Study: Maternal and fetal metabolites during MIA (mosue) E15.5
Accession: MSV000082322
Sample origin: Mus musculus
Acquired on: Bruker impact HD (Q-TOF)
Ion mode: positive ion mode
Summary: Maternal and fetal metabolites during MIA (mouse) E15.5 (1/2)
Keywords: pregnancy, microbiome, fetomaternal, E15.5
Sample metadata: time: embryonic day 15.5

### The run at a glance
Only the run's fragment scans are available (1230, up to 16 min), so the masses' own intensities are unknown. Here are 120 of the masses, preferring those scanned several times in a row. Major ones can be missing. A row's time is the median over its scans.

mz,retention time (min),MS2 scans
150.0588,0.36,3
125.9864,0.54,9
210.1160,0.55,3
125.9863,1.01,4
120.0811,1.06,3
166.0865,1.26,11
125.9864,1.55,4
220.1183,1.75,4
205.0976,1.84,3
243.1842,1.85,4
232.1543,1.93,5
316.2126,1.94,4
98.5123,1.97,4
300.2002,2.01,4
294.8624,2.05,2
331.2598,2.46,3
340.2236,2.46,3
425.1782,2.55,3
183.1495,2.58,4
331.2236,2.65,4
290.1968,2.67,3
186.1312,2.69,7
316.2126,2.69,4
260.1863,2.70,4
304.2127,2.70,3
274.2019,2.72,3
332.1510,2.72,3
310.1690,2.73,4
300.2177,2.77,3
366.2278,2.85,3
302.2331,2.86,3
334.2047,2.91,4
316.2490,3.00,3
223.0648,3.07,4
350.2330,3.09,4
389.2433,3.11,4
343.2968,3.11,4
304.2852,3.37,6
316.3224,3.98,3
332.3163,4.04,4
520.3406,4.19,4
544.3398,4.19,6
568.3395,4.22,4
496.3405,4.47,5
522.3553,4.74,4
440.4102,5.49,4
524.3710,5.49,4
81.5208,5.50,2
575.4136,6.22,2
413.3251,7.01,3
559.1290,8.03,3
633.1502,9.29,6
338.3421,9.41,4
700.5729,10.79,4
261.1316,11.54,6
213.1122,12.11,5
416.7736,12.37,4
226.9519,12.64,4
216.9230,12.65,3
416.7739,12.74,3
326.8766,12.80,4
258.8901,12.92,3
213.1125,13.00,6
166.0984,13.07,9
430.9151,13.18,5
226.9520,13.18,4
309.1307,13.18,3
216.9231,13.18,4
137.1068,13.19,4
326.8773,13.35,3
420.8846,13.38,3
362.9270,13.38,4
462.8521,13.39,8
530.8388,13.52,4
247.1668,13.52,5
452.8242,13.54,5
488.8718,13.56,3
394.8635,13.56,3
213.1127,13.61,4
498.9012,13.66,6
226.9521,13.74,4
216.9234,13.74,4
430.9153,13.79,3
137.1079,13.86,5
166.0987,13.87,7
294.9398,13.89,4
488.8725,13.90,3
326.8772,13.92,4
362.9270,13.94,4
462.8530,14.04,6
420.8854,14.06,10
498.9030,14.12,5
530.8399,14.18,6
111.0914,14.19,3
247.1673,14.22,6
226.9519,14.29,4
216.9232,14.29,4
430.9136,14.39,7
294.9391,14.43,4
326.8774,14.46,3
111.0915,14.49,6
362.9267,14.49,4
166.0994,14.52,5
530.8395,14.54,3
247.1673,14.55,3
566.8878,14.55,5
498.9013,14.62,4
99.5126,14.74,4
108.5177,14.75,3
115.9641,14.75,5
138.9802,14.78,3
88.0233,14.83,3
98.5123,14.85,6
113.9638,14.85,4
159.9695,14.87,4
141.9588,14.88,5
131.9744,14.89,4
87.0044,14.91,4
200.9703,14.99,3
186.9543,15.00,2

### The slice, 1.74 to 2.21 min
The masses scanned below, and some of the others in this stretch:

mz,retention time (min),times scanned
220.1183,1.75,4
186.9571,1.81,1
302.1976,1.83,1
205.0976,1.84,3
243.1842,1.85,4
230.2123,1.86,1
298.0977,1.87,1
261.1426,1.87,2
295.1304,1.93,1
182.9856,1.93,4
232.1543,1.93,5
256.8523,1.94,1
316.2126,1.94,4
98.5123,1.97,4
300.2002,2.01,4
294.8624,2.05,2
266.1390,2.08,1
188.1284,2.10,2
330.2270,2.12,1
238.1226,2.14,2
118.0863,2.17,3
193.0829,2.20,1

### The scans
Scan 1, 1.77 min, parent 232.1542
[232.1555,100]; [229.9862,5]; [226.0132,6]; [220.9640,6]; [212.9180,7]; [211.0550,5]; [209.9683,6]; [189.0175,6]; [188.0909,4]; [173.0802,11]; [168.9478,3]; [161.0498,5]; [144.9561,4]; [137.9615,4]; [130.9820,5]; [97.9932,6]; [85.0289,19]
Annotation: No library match. No confident formula. Losses from the precursor: C3H9N to 173.0802.

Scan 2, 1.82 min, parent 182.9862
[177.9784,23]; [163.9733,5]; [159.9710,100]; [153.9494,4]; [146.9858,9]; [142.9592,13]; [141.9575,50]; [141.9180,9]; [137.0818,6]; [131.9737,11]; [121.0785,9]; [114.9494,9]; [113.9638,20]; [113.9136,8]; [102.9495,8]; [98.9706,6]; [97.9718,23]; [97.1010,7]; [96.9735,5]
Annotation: Reads as inorganic or metal-containing ion.

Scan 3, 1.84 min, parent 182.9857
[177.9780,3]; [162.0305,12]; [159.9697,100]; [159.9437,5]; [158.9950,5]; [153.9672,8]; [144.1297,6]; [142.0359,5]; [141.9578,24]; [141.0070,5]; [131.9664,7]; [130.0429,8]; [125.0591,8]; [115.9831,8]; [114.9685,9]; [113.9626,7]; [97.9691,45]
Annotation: Reads as inorganic or metal-containing ion.

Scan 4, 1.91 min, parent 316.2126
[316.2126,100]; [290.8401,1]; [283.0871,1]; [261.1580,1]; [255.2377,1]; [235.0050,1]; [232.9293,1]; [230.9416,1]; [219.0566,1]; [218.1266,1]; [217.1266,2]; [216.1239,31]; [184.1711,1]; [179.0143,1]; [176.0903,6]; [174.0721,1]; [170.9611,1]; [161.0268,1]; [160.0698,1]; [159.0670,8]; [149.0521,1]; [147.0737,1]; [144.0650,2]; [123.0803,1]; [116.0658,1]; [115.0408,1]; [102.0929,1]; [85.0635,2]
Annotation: Tentative composition C16H30NO5+. A better scan would help confirm this.

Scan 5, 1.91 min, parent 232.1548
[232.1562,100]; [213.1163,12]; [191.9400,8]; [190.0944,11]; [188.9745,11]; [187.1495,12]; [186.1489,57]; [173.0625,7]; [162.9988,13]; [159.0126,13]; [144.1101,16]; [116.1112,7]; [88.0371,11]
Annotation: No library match. Formula candidates: C11H22NO4+, score 0.29. Losses from the precursor: CH2O2 to 186.1489.

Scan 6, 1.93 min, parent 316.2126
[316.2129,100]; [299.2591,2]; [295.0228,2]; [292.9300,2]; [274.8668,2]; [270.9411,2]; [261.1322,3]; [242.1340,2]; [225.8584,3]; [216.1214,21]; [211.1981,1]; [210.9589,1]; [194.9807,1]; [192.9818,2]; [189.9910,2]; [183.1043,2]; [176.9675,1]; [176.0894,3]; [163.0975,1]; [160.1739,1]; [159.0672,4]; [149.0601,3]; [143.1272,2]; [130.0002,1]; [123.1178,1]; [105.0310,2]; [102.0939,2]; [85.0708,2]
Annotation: C16H30NO5+; most likely C16H29NO5 as [M+H]+. No structure assigned. A better scan would help confirm this.
Fragment ions: 149.0601: C9H9O2+; 159.0672: C10H9NO+•; 216.1214: C10H18NO4+; 316.2129: C16H30NO5+ precursor
Chance of each structure for C16H29NO5 [M+H]+: COC(=O)CCC(=O)OCCN1C(C)(C)CC(O)CC1(C)C 0.31; C=C(CC(=O)OC)OOCCN1C(C)(C)CC(O)CC1(C)C 0.13; not listed 0.56

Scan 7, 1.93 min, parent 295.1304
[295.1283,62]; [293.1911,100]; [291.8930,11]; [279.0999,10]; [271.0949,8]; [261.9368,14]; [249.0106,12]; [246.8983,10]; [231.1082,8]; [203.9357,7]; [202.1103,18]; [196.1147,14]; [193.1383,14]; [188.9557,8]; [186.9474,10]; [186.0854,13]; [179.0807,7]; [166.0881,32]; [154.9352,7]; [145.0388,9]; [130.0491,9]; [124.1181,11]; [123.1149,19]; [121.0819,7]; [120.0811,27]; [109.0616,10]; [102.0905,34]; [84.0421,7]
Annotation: Tentative composition C14H19N2O5+. A better scan would help confirm this. Some main peaks are unassigned, so the spectrum may be mixed.

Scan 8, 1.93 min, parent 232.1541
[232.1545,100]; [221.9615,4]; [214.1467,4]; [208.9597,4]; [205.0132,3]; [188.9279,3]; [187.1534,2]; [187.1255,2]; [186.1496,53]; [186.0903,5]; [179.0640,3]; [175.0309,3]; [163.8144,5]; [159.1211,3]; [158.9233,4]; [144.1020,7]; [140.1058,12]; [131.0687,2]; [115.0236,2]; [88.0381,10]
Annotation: Composition C11H22NO4+; not identified further.

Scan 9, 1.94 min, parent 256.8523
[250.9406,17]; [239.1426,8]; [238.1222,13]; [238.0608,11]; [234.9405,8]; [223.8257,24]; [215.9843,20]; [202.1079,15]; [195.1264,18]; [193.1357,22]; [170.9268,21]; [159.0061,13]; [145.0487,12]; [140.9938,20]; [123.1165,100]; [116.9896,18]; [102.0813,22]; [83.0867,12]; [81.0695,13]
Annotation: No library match. No confident formula.

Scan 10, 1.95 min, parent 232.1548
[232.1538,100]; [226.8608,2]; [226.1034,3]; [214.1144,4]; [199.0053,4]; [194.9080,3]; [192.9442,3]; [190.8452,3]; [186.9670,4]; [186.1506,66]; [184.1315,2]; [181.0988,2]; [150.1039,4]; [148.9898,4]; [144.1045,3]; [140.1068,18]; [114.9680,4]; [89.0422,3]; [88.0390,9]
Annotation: Tentative composition C11H22NO4+.

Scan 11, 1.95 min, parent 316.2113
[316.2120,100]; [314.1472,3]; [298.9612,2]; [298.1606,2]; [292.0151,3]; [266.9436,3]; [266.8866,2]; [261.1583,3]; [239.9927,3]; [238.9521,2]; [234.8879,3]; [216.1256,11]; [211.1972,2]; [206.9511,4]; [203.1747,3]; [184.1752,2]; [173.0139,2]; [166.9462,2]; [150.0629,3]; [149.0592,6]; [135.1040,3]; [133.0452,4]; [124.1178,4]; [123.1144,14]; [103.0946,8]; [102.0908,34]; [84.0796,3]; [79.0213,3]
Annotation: Tentative composition C16H30NO5+.

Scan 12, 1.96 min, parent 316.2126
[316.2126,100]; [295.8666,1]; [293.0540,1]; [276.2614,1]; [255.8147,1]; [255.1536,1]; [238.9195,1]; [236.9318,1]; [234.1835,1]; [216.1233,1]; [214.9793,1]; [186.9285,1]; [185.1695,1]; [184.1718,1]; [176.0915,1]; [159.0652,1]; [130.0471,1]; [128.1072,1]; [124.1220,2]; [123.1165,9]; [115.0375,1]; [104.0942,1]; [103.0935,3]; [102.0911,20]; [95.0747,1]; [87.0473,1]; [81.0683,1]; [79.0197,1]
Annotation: C16H30NO5+; most likely C16H29NO5 as [M+H]+. No structure assigned. A better scan would help confirm this.
Fragment ions: 102.0911: C5H12NO+; 123.1165: C9H15+; 176.0915: C7H14NO4+; 316.2126: C16H30NO5+ precursor
Chance of each structure for C16H29NO5 [M+H]+: COC(=O)CCC(=O)OCCN1C(C)(C)CC(O)CC1(C)C 0.31; C=C(CC(=O)OC)OOCCN1C(C)(C)CC(O)CC1(C)C 0.13; not listed 0.56

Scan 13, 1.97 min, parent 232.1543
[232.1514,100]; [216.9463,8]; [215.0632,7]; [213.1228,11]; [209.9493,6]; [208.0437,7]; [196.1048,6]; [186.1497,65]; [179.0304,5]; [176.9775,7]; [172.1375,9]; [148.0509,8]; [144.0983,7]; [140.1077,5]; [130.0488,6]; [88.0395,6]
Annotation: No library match. No confident formula.

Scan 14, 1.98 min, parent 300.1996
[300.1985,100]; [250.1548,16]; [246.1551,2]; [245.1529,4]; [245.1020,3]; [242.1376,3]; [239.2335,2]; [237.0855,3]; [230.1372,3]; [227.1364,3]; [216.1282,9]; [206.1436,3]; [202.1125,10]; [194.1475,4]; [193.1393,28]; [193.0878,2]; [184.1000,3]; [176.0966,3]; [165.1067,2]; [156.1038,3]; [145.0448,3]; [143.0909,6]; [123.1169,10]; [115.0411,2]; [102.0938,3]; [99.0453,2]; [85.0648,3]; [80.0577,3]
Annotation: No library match. No confident formula.

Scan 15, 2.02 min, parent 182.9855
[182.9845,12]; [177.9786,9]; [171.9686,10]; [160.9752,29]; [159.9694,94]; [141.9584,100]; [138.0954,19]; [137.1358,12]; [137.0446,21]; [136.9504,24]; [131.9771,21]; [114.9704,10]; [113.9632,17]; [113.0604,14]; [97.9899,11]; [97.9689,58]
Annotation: Reads as inorganic or metal-containing ion.

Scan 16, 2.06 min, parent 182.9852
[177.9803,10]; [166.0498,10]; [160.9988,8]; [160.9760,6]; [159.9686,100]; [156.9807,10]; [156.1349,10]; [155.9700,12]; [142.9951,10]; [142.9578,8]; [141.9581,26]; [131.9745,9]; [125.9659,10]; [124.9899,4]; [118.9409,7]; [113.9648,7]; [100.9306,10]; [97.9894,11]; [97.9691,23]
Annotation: Reads as inorganic or metal-containing ion.

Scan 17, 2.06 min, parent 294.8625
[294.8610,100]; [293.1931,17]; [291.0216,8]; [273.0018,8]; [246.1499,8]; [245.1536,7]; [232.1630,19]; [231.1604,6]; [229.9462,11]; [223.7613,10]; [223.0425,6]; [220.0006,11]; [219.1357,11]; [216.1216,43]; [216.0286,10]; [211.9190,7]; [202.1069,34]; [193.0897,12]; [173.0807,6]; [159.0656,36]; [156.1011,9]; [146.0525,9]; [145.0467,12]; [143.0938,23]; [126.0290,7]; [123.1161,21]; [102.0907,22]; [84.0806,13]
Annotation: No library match. No confident formula.

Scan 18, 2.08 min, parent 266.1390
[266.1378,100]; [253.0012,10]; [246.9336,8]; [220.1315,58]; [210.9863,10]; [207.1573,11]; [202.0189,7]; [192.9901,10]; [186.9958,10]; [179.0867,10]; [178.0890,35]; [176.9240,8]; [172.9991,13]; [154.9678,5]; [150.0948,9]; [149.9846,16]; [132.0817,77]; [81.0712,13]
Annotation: Tentative composition C14H20NO4+.

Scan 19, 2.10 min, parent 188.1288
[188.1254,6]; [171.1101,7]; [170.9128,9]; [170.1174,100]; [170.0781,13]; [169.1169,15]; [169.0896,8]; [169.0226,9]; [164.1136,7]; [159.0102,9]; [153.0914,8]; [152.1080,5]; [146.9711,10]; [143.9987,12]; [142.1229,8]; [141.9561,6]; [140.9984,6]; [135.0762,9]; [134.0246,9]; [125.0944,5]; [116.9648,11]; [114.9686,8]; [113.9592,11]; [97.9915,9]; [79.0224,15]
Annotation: C9H18NO3+; most likely C9H17NO3 as [M+H]+. No structure assigned.
Fragment ions: 142.1229: C8H16NO+; 153.0914: C9H13O2+; 170.1174: C9H16NO2+; 188.1254: C9H18NO3+ precursor

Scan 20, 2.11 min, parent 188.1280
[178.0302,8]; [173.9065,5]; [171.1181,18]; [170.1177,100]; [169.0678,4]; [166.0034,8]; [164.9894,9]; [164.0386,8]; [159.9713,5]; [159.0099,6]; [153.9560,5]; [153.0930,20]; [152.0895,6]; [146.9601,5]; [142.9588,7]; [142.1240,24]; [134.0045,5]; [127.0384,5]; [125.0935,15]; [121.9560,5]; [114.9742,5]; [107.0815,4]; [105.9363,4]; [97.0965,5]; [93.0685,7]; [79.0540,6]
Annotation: C9H18NO3+; most likely C9H17NO3 as [M+H]+. No structure assigned. A better scan would help confirm this.
Fragment ions: 79.0540: C6H7+; 93.0685: C7H9+; 170.1177: C9H16NO2+

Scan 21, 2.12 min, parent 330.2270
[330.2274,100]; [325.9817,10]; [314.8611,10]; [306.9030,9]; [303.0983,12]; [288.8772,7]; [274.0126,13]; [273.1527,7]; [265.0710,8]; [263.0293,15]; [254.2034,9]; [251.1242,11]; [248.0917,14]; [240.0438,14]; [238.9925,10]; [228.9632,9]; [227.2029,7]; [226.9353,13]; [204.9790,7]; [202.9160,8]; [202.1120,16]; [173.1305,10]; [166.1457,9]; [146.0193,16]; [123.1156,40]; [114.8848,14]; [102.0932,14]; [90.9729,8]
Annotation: Tentative composition C17H32NO5+.

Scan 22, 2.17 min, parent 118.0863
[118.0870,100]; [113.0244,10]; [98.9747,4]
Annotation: Tentative composition C5H12NO2+.

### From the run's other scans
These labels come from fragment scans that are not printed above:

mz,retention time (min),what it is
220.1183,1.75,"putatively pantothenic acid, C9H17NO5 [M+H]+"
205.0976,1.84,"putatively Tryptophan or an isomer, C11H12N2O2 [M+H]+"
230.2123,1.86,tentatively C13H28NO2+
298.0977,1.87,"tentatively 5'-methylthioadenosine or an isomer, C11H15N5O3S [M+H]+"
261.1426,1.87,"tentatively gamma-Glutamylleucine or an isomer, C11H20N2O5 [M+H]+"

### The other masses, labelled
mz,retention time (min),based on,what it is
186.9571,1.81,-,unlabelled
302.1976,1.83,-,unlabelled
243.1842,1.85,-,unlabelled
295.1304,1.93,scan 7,tentatively C14H19N2O5+ (the spectrum may be mixed)
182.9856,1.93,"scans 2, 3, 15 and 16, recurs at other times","probably an inorganic or metal-containing ion (perhaps background, or a peak's tail)"
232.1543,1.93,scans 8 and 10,probably C11H22NO4+
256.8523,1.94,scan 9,unlabelled
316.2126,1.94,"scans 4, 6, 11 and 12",probably C16H29NO5 [M+H]+
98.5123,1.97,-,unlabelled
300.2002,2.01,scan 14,unlabelled
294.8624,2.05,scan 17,unlabelled
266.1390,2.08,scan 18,tentatively C14H20NO4+
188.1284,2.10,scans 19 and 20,probably C9H17NO3 [M+H]+
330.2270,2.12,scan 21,tentatively C17H32NO5+
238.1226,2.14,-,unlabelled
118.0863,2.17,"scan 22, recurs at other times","tentatively C5H12NO2+ (perhaps background, or a peak's tail)"
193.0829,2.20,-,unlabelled